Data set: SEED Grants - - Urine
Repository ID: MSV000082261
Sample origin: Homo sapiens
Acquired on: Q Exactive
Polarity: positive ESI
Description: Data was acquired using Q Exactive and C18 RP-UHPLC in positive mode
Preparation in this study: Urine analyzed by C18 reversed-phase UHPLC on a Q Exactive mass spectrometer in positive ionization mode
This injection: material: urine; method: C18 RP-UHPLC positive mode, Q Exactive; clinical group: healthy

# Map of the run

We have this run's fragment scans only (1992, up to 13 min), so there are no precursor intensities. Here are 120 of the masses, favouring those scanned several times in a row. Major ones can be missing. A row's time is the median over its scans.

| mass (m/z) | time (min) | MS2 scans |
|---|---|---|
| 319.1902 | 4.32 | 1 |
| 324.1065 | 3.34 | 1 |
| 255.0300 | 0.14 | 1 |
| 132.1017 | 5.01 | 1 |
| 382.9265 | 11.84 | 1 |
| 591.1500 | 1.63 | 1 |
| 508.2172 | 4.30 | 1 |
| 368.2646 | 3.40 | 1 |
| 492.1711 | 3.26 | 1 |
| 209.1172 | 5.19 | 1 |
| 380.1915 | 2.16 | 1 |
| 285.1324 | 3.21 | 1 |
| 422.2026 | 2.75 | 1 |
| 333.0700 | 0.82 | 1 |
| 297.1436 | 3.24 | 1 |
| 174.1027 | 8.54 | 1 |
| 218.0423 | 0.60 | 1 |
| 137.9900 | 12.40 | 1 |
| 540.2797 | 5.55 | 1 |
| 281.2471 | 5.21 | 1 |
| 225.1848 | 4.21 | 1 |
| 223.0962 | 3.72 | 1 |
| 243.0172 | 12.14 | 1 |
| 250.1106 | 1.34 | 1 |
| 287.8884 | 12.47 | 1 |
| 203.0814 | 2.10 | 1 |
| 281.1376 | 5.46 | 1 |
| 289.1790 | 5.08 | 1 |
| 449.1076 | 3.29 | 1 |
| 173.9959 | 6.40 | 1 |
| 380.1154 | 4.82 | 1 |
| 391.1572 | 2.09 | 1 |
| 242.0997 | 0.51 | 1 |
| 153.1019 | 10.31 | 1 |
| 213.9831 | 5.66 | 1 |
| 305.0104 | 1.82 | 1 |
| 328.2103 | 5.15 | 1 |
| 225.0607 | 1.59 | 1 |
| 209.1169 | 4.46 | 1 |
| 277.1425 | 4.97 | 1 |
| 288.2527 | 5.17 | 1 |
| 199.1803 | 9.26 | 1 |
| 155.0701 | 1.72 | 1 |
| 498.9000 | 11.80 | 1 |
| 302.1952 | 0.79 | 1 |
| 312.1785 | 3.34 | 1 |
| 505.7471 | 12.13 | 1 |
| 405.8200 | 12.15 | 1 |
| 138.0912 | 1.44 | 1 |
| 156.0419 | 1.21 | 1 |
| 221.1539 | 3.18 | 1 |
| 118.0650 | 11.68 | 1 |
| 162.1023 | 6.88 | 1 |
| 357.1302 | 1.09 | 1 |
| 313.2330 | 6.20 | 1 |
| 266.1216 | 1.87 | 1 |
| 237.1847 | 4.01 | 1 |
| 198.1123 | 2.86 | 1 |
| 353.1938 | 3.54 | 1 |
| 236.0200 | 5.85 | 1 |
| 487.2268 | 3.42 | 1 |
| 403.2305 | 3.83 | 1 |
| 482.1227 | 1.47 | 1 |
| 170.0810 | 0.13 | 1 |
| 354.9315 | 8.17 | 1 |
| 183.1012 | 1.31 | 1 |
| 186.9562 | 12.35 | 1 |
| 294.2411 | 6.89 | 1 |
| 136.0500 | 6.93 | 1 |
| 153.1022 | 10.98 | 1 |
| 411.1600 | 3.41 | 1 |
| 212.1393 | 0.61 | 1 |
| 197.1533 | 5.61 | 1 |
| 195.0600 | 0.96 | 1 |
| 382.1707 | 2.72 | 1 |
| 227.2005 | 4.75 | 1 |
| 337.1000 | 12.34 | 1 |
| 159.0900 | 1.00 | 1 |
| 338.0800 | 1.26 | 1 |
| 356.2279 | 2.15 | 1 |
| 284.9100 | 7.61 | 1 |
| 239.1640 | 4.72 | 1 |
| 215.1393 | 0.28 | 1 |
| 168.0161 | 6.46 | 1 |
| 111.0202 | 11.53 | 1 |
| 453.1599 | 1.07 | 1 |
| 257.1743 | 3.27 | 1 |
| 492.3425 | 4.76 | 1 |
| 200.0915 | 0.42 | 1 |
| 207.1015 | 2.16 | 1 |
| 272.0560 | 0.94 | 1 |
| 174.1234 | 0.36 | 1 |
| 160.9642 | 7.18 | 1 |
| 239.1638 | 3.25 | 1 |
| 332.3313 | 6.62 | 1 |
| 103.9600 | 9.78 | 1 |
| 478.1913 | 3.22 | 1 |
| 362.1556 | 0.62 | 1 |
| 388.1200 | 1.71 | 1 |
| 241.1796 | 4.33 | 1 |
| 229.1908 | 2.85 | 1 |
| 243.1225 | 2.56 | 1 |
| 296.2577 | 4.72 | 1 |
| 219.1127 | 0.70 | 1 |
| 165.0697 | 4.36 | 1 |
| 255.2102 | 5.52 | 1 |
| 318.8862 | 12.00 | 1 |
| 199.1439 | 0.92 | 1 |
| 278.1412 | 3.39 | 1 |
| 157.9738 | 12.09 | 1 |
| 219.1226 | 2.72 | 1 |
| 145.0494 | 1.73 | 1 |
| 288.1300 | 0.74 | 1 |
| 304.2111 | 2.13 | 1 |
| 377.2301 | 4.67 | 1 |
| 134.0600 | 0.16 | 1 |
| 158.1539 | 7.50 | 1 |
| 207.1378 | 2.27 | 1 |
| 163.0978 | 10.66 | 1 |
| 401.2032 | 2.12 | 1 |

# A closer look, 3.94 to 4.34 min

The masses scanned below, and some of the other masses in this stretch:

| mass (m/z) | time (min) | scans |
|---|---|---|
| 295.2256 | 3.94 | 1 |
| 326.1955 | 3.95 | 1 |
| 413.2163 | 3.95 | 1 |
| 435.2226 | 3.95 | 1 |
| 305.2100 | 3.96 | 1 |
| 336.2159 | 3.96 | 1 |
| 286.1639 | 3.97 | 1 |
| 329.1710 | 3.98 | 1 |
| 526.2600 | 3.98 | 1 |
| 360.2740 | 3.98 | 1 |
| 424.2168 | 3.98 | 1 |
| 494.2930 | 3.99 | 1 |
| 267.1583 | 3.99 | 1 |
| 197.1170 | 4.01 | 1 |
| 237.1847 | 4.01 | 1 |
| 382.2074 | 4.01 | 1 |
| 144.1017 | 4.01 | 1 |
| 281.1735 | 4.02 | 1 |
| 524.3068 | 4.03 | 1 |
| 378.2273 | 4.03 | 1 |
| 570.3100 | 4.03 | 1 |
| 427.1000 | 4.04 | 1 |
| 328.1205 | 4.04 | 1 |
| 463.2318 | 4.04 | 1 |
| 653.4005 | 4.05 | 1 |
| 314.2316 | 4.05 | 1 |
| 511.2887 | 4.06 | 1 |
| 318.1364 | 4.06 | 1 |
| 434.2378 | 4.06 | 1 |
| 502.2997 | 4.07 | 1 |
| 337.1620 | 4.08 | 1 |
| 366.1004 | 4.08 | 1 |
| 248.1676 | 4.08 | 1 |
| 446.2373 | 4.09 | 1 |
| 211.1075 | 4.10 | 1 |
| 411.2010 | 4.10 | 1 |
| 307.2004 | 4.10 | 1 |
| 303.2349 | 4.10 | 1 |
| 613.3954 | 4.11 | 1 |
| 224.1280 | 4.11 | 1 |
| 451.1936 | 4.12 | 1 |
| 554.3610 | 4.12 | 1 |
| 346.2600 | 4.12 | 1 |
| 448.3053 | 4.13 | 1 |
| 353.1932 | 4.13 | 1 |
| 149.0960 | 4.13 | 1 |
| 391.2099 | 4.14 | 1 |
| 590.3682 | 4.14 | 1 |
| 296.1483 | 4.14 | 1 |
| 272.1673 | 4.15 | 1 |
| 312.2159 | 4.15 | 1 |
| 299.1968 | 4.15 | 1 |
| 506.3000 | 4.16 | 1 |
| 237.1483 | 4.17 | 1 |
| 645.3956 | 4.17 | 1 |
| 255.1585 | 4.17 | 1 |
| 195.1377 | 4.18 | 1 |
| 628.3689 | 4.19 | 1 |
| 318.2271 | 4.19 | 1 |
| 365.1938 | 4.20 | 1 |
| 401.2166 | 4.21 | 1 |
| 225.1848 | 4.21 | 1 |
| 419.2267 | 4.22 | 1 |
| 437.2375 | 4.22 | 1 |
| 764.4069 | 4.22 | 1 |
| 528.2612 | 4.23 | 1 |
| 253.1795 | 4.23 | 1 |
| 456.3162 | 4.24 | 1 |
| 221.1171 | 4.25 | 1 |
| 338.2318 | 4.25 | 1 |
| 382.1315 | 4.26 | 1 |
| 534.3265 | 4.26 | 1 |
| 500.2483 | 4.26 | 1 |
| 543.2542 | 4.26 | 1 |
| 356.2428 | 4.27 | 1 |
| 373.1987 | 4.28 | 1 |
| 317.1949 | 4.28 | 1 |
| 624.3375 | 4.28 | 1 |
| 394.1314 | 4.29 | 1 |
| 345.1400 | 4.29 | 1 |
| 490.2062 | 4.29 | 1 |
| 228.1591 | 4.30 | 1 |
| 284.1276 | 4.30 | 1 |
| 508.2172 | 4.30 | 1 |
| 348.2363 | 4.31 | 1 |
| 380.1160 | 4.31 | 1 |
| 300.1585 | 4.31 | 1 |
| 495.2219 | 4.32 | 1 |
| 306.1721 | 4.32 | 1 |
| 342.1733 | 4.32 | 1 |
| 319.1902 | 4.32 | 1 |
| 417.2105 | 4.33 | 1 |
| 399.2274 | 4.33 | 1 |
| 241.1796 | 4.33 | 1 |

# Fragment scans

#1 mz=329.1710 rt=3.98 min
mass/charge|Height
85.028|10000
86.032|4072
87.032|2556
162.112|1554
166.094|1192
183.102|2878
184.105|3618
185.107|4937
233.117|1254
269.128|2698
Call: Small ions: 162.112 C7H16NO3+, 85.028 C4H5O2+.

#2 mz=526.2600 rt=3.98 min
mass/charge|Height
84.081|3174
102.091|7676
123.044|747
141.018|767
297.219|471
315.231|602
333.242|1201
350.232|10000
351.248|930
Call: Ion formula probably C24H41NNaO10+. This ion alone may not settle the call.

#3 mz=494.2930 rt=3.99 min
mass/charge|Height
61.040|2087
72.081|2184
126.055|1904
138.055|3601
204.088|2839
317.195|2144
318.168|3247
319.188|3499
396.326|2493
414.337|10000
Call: Mass differences fit SO3 to 414.337. Assigned product ions: 414.337 C27H44NO2+, 396.326 C27H42NO+, 138.055 C7H8NO2+, 126.055 C6H8NO2+, 72.081 C4H10N+. Ion formula probably C27H44NO5S+.

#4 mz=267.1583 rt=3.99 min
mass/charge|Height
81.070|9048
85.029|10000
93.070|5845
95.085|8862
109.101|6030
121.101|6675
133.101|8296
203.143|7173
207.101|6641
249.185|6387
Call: Fragments: 203.143 C14H19O+, 133.101 C10H13+, 121.101 C9H13+, 95.085 C7H11+, 85.029 C4H5O2+, 81.070 C6H9+. Ion formula C15H23O4+; adduct and structure open.

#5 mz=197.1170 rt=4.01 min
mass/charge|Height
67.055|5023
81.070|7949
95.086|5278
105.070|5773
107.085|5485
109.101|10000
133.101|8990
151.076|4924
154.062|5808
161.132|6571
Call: Assigned ions: 133.101 C10H13+, 109.101 C8H13+, 107.085 C8H11+, 105.070 C8H9+, 95.086 C7H11+, 81.070 C6H9+. Ion formula C11H17O3+; adduct and structure open.

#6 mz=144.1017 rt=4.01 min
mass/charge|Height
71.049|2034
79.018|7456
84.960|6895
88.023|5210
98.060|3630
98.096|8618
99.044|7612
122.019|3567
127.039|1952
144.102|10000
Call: Fragment formulas: 99.044 C5H7O2+, 98.096 C6H12N+. Ion formula C7H14NO2+; adduct and structure open.

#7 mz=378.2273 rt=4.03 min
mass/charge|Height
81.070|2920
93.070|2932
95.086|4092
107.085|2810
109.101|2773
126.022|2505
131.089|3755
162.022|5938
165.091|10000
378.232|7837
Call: Small ions: 109.101 C8H13+, 107.085 C8H11+, 95.086 C7H11+, 93.070 C7H9+, 81.070 C6H9+.

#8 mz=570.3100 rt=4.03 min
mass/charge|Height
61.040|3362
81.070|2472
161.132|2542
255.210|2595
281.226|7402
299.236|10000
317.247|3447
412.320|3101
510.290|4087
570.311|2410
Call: Mass differences fit C2H4O2 to 510.290. Ion C29H48NO8S+, likely [M+H]+ of C29H47NO8S; structure open. A better scan would help confirm this.

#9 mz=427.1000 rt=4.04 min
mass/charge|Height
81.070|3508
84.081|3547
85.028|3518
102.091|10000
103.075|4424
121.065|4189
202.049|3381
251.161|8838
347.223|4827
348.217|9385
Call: Small ions: 121.065 C8H9O+, 103.075 C5H11O2+, 102.091 C5H12NO+, 85.028 C4H5O2+, 84.081 C5H10N+. Often a marker: 84.081 (lysine or pipecolate immonium); isomers are possible.

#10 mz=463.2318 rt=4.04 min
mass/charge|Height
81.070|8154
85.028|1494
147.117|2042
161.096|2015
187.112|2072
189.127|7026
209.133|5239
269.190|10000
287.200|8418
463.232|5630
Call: Mass differences fit C6H8O6 to 287.200. Fragment formulas: 287.200 C19H27O2+, 269.190 C19H25O+, 81.070 C6H9+. Ion C25H35O8+, likely [M+H]+ of C25H34O8; structure open.
Chance of each structure for C25H34O8 [M+H]+:
  6-dehydrotestosterone 17-glucosiduronic acid, CC12CCC(=O)C=C1C=CC1C2CCC2(C)C(OC3OC(C(=O)O)C(O)C(O)C3O)CCC12 7%
  CC12CCC3C(CC=C4C=C(OC5OC(C(=O)O)C(O)C(O)C5O)CCC43C)C1CCC2=O 5%
  something else 88%

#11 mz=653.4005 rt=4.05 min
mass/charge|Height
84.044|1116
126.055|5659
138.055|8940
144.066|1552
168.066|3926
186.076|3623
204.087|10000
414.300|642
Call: Assigned ions: 204.087 C8H14NO5+, 138.055 C7H8NO2+, 126.055 C6H8NO2+. [M+H]+ of C34H56N2O10; a weak lead is CC(=O)NC1C(OC2CCC3(C)C(C2)CC(O)C2C3CCC3(C)C(C(C)CCC(=O)NCC(=O)O)CCC23)OC(CO)C(O)C1O or something close to it.

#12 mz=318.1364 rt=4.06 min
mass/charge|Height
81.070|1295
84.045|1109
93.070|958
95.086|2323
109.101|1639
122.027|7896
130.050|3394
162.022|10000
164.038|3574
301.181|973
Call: Fragment formulas: 164.038 C5H10NO3S+, 162.022 C5H8NO3S+, 130.050 C5H8NO3+, 122.027 C3H8NO2S+. Ion formula probably C14H24NO5S+.

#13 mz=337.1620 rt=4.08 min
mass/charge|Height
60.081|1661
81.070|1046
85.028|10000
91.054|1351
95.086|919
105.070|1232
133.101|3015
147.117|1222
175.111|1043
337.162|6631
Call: Ion C16H26NaO6+, likely [M+Na]+ of C16H26O6; structure open. This ion alone may not settle the call.

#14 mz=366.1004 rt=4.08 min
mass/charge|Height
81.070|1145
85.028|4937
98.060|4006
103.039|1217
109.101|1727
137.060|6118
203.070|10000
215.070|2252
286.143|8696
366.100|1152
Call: Mass differences fit SO3 to 286.143. Ranked ion formulas (unconfirmed): C17H20NO6S+, score 0.83. Assuming C17H20NO6S+: assigned product ions: 286.143 C17H20NO3+, 203.070 C12H11O3+, 137.060 C8H9O2+, 85.028 C4H5O2+.

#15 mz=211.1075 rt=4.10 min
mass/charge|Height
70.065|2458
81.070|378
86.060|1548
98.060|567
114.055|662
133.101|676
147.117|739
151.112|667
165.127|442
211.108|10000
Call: Fragment formulas: 86.060 C4H8NO+, 70.065 C4H8N+. Ion C10H15N2O3+, likely [M+H]+ of C10H14N2O3; structure open.
Chance of each structure for C10H14N2O3 [M+H]+:
  Cyclic-Pro-hyp, O=C1C2CC(O)CN2C(=O)C2CCCN12 43%
  something else 57%

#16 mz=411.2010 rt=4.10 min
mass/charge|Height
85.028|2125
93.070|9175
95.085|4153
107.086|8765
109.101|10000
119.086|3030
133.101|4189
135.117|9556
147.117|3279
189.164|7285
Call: Ion formula probably C21H31O8+.

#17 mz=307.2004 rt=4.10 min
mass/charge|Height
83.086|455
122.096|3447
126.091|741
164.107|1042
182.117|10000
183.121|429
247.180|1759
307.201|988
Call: Mass differences fit C2H4O2 to 247.180. Assigned ions: 247.180 C15H23N2O+, 182.117 C10H16NO2+, 122.096 C8H12N+. Ion formula probably C17H27N2O3+.

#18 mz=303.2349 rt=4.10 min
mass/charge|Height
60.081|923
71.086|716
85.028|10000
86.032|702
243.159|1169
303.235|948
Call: Small ions: 85.028 C4H5O2+, 71.086 C5H11+, 60.081 C3H10N+. Often a marker: 85.028 (the acylcarnitine marker); isomers are possible. Ranked ion formulas (unconfirmed): C17H35O2S+, score 0.31.

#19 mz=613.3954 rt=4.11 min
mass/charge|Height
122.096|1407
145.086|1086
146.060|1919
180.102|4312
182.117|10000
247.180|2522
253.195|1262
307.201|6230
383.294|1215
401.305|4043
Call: The ion at 307.201 would be the monomer if this is a proton-bound dimer. Small ions: 145.086 C7H13O3+, 122.096 C8H12N+.

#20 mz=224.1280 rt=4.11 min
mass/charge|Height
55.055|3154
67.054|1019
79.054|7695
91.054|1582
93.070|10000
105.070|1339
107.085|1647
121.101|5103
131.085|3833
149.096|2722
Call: Assigned ions: 149.096 C10H13O+, 131.085 C10H11+, 121.101 C9H13+, 93.070 C7H9+, 79.054 C6H7+, 55.055 C4H7+. Ion formula C12H18NO3+; adduct and structure open.

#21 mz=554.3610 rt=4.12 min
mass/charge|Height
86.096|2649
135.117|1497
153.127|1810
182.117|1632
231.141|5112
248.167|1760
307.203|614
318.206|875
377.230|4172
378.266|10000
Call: Small ions: 153.127 C10H17O+, 135.117 C10H15+, 86.096 C5H12N+. Often a marker: 86.096 (leucine or isoleucine immonium); isomers are possible.

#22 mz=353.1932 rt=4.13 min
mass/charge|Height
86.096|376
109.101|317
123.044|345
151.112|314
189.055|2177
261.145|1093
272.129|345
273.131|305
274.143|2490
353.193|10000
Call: Small ions: 151.112 C10H15O+, 123.044 C7H7O2+, 109.101 C8H13+, 86.096 C5H12N+. Often a marker: 86.096 (leucine or isoleucine immonium); isomers are possible.

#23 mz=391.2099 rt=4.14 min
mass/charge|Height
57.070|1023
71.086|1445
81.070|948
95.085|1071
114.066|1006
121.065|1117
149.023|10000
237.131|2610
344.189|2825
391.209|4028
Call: Assigned product ions: 149.023 C8H5O3+, 121.065 C8H9O+, 95.085 C7H11+, 71.086 C5H11+. Ion formula probably C20H32NaO6+.

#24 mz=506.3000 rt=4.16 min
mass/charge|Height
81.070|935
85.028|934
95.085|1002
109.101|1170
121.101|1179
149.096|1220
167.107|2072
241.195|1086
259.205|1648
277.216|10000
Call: Small ions: 149.096 C10H13O+, 121.101 C9H13+, 109.101 C8H13+, 95.085 C7H11+, 81.070 C6H9+. Ranked ion formulas (unconfirmed): C30H40N3O4+, score 0.24.

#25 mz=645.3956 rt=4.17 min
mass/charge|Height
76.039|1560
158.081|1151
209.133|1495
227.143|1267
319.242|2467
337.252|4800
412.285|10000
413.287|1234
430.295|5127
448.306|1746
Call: Assigned ions: 448.306 C26H42NO5+, 337.252 C24H33O+, 319.242 C24H31+. Ion C32H57N2O11+, likely [M+NH4]+ of C32H53NO11; structure open.

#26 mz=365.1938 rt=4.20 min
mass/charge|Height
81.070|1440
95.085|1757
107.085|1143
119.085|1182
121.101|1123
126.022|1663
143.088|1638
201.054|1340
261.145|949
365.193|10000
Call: Ion formula probably C18H30NaO6+. The call may need more than this one scan.

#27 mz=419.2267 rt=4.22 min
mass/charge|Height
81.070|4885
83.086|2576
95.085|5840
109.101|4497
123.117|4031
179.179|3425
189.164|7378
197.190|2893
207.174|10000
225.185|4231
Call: Assigned ions: 207.174 C14H23O+, 189.164 C14H21+. Ion C20H35O9+, likely [M+H]+ of C20H34O9; structure open.

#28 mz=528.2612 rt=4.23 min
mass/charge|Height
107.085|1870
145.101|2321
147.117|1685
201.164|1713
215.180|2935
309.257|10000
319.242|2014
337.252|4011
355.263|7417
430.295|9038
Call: Assigned product ions: 430.295 C26H40NO4+, 355.263 C24H35O2+, 337.252 C24H33O+, 309.257 C23H33+, 215.180 C16H23+, 145.101 C11H13+. Ion C26H42NO8S+, likely [M+H]+ of C26H41NO8S; structure open.
Chance of each structure for C26H41NO8S [M+H]+:
  CC(CCC(=O)NCC(=O)O)C1CCC2C3CCC4CC(OS(=O)(=O)O)CCC4(C)C3CC(=O)C12C (in silico) 12%
  something else 88%

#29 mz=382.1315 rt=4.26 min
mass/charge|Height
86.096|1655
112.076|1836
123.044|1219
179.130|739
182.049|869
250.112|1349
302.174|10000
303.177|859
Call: Mass differences fit SO3 to 302.174. Small ions: 123.044 C7H7O2+, 112.076 C6H10NO+, 86.096 C5H12N+. Often a marker: 86.096 (leucine or isoleucine immonium); isomers are possible.

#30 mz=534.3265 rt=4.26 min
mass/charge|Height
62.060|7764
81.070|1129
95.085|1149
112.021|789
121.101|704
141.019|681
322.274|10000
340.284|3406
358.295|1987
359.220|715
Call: Mass differences fit C6H8O6 to 358.295. Peaks explained: 358.295 C20H40NO4+, 340.284 C20H38NO3+, 322.274 C20H36NO2+, 95.085 C7H11+, 81.070 C6H9+, 62.060 C2H8NO+. Ion C26H48NO10+, likely [M+H]+ of C26H47NO10; structure open.

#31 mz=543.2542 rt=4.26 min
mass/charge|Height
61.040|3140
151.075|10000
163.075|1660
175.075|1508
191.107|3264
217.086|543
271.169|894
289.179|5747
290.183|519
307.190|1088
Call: Ranked ion formulas (unconfirmed): C25H39N2O11+, score 0.55.

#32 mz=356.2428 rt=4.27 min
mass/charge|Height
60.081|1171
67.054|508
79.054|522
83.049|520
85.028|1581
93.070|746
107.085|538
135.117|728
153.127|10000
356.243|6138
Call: Fragments: 153.127 C10H17O+, 135.117 C10H15+, 107.085 C8H11+, 93.070 C7H9+, 85.028 C4H5O2+, 60.081 C3H10N+. Ion C19H34NO5+, likely [M+H]+ of C19H33NO5; structure open.

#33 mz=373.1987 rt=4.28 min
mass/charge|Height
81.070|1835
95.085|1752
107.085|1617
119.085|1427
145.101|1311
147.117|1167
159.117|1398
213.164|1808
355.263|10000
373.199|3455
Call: Ion C20H30NaO5+, likely [M+Na]+ of C20H30O5; structure open.

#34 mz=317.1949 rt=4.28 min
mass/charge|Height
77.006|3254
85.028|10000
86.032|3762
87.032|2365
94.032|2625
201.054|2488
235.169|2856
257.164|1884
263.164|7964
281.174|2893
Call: Mass differences fit 2 H2O to 281.174, 3 H2O to 263.164. Ion formula probably C16H29O6+. A better scan would help confirm this.

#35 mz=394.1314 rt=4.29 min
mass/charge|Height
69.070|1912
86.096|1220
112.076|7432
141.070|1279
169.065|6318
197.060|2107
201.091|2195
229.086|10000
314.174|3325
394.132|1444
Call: Mass differences fit SO3 to 314.174. Ranked ion formulas (unconfirmed): C19H24NO6S+, score 0.84. Assuming C19H24NO6S+: assigned ions: 314.174 C19H24NO3+, 229.086 C14H13O3+, 169.065 C12H9O+, 112.076 C6H10NO+.

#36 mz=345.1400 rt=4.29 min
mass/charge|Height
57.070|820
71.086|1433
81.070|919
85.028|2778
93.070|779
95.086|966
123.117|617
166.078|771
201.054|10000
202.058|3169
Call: Small ions: 95.086 C7H11+, 85.028 C4H5O2+, 81.070 C6H9+, 71.086 C5H11+, 57.070 C4H9+. Ranked ion formulas (unconfirmed): C13H21N4O7+, score 0.20.

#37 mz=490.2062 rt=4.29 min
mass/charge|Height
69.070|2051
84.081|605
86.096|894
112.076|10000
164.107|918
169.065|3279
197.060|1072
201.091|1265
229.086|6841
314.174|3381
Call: Mass differences fit C6H8O6 to 314.174. Assigned ions: 229.086 C14H13O3+, 112.076 C6H10NO+. Ion C25H32NO9+, likely [M+H]+ of C25H31NO9; structure open.
Chance of each structure for C25H31NO9 [M+H]+:
  COc1cc(C=CC=CC=CC(=O)N2CCCCC2)ccc1OC1OC(C(=O)O)C(O)C(O)C1O (in silico) 15%
  something else 85%

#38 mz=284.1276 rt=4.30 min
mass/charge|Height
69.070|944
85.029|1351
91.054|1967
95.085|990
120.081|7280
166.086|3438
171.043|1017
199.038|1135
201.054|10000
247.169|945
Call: Peaks explained: 201.054 C12H9O3+, 120.081 C8H10N+. [M+H]+ of C17H17NO3; probably O=C(Cc1ccccc1)NC(Cc1ccccc1)C(=O)O or a near isomer.
Chance of each structure for C17H17NO3 [M+H]+:
  O=C(Cc1ccccc1)NC(Cc1ccccc1)C(=O)O 45%
  something else 55%

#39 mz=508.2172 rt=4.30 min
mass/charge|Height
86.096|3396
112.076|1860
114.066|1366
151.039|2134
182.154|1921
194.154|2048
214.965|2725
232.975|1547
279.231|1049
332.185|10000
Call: Mass differences fit C6H8O6 to 332.185. Assigned product ions: 332.185 C19H26NO4+, 194.154 C12H20NO+, 182.154 C11H20NO+, 151.039 C8H7O3+, 112.076 C6H10NO+, 86.096 C5H12N+. Ion formula probably C25H34NO10+.

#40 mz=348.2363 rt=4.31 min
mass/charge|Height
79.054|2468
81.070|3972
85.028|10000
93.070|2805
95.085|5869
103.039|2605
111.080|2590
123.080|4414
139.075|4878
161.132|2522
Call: Fragment formulas: 95.085 C7H11+, 85.028 C4H5O2+. Ion C17H34NO6+, likely [M+NH4]+ of C17H30O6; structure open.

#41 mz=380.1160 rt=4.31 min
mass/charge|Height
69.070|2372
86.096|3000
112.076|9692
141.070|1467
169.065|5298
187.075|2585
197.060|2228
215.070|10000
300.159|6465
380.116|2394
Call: Mass differences fit SO3 to 300.159. Assigned ions: 300.159 C18H22NO3+, 215.070 C13H11O3+, 112.076 C6H10NO+. Ion C18H22NO6S+, likely [M+H]+ of C18H21NO6S; structure open.
Chance of each structure for C18H21NO6S [M+H]+:
  O=C(C=CC=CC=Cc1ccc(OS(=O)(=O)O)c(O)c1)N1CCCCC1 (in silico) 5%
  O=C(C=CC=CC=Cc1ccc(O)c(OS(=O)(=O)O)c1)N1CCCCC1 (in silico) 5%
  something else 90%

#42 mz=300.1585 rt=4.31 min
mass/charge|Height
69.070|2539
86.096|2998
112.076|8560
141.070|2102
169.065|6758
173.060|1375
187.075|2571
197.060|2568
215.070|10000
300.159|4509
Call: Fragment formulas: 215.070 C13H11O3+, 169.065 C12H9O+, 112.076 C6H10NO+, 86.096 C5H12N+. Tentatively O=C(C=CC=CC=Cc1ccc(O)c(O)c1)N1CCCCC1 (C18H21NO3, [M+H]+).
Chance of each structure for C18H21NO3 [M+H]+:
  O=C(C=CC=CC=Cc1ccc(O)c(O)c1)N1CCCCC1 56%
  something else 44%

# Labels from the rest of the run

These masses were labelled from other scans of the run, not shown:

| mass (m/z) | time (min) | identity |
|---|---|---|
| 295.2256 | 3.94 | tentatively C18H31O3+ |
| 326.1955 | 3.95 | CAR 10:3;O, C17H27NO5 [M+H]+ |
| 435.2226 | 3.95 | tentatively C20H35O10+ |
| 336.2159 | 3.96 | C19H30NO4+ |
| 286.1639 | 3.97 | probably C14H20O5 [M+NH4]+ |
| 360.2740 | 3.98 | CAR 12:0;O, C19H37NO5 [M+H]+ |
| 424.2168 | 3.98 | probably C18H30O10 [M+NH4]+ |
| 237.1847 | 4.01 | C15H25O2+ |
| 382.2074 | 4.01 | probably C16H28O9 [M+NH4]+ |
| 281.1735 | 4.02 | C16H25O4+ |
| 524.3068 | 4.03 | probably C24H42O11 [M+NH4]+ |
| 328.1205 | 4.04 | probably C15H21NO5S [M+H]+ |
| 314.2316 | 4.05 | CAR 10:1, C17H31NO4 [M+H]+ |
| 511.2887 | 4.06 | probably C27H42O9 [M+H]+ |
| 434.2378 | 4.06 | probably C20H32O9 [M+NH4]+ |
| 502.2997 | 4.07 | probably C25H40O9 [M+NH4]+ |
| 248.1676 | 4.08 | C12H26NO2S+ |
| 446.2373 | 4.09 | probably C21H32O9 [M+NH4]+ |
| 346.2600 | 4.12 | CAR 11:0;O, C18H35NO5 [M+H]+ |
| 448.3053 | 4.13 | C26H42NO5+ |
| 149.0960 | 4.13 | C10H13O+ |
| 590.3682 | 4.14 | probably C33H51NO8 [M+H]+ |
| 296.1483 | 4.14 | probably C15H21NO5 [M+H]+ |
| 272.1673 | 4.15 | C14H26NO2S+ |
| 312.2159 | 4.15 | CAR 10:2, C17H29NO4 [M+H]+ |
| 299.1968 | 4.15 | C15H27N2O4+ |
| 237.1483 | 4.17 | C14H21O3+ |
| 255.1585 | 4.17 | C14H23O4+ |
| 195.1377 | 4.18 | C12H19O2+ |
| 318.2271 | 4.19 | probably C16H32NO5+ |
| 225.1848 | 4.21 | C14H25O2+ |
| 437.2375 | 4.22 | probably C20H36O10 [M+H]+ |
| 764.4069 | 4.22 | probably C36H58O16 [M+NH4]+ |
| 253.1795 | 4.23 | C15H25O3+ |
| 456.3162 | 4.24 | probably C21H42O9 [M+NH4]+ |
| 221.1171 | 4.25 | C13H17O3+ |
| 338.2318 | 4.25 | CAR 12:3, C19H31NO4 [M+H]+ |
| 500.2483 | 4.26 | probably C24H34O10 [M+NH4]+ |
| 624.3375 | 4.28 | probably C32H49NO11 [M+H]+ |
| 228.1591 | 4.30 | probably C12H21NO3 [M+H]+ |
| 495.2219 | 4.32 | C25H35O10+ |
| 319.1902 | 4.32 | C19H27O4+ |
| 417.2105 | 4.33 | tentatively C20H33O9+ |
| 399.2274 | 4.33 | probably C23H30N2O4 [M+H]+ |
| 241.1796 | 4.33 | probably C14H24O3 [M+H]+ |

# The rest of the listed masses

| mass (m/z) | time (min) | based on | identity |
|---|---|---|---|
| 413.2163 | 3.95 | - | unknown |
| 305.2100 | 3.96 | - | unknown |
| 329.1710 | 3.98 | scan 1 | unknown |
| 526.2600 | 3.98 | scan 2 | tentatively C24H41NNaO10+ |
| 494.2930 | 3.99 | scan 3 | tentatively C27H44NO5S+ |
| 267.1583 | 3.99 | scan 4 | C15H23O4+ |
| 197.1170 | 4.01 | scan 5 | C11H17O3+ |
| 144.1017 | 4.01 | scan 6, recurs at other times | C7H14NO2+ (perhaps background, or a peak's tail) |
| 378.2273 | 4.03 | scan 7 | unknown |
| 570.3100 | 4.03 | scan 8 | probably C29H47NO8S [M+H]+ |
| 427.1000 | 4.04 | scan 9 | unknown |
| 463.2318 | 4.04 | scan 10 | probably C25H34O8 [M+H]+ |
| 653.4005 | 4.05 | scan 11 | tentatively CC(=O)NC1C(OC2CCC3(C)C(C2)CC(O)C2C3CCC3(C)C(C(C)CCC(=O)NCC(=O)O)CCC23)OC(CO)C(O)C1O or an isomer, C34H56N2O10 [M+H]+ |
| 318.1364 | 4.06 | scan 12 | tentatively C14H24NO5S+ |
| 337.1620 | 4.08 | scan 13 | probably C16H26O6 [M+Na]+ |
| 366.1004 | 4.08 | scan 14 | unknown |
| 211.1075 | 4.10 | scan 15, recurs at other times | probably C10H14N2O3 [M+H]+ (perhaps background, or a peak's tail) |
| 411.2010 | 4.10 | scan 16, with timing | probably [M+H-H2O]+ of the molecule that gives 446.2373 (C21H32O9) |
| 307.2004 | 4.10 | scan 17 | tentatively C17H27N2O3+ |
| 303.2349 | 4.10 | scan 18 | unknown |
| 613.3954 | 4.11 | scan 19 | unknown |
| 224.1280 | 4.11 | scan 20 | C12H18NO3+ |
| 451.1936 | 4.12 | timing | probably [M+Na]+ of the molecule that gives 446.2373 (C21H32O9) |
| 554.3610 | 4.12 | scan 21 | unknown |
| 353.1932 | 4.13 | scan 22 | unknown |
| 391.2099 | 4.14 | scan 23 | tentatively C20H32NaO6+ |
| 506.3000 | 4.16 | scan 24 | unknown |
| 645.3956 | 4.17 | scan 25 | probably C32H53NO11 [M+NH4]+ |
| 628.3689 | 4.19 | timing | probably [M+H]+ of the molecule that gives 645.3956 (C32H53NO11) |
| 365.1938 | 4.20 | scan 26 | tentatively C18H30NaO6+ |
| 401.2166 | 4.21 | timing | probably [M+H-2H2O]+ of the molecule that gives 437.2375 (C20H36O10) |
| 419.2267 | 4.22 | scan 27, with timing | probably [M+H-H2O]+ of the molecule that gives 437.2375 (C20H36O10) |
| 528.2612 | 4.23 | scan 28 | probably C26H41NO8S [M+H]+ |
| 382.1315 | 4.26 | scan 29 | unknown |
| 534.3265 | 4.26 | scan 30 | probably C26H47NO10 [M+H]+ |
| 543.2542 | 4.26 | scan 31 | unknown |
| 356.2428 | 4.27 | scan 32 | probably C19H33NO5 [M+H]+ |
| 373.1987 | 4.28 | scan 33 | probably C20H30O5 [M+Na]+ |
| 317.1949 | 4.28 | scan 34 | tentatively C16H29O6+ |
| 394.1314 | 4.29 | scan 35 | unknown |
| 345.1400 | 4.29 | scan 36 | unknown |
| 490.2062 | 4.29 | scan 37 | probably C25H31NO9 [M+H]+ |
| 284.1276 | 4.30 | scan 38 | likely O=C(Cc1ccccc1)NC(Cc1ccccc1)C(=O)O or an isomer, C17H17NO3 [M+H]+ |
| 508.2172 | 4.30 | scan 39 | tentatively C25H34NO10+ |
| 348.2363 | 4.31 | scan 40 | probably C17H30O6 [M+NH4]+ |
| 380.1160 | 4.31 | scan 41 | probably C18H21NO6S [M+H]+ |
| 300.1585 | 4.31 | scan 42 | tentatively O=C(C=CC=CC=Cc1ccc(O)c(O)c1)N1CCCCC1, C18H21NO3 [M+H]+ |
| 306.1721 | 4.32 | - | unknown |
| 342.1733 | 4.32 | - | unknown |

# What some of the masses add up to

- At 4.09 min, 3 masses probably come from one molecule, C21H32O9: 446.2373 [M+NH4]+, 451.1936 [M+Na]+ and 411.2010 [M+H-H2O]+.
- At 4.17 min, 2 masses probably come from one molecule, C32H53NO11: 645.3956 [M+NH4]+ and 628.3689 [M+H]+.
- At 4.22 min, 3 masses probably come from one molecule, C20H36O10: 437.2375 [M+H]+, 419.2267 [M+H-H2O]+ and 401.2166 [M+H-2H2O]+.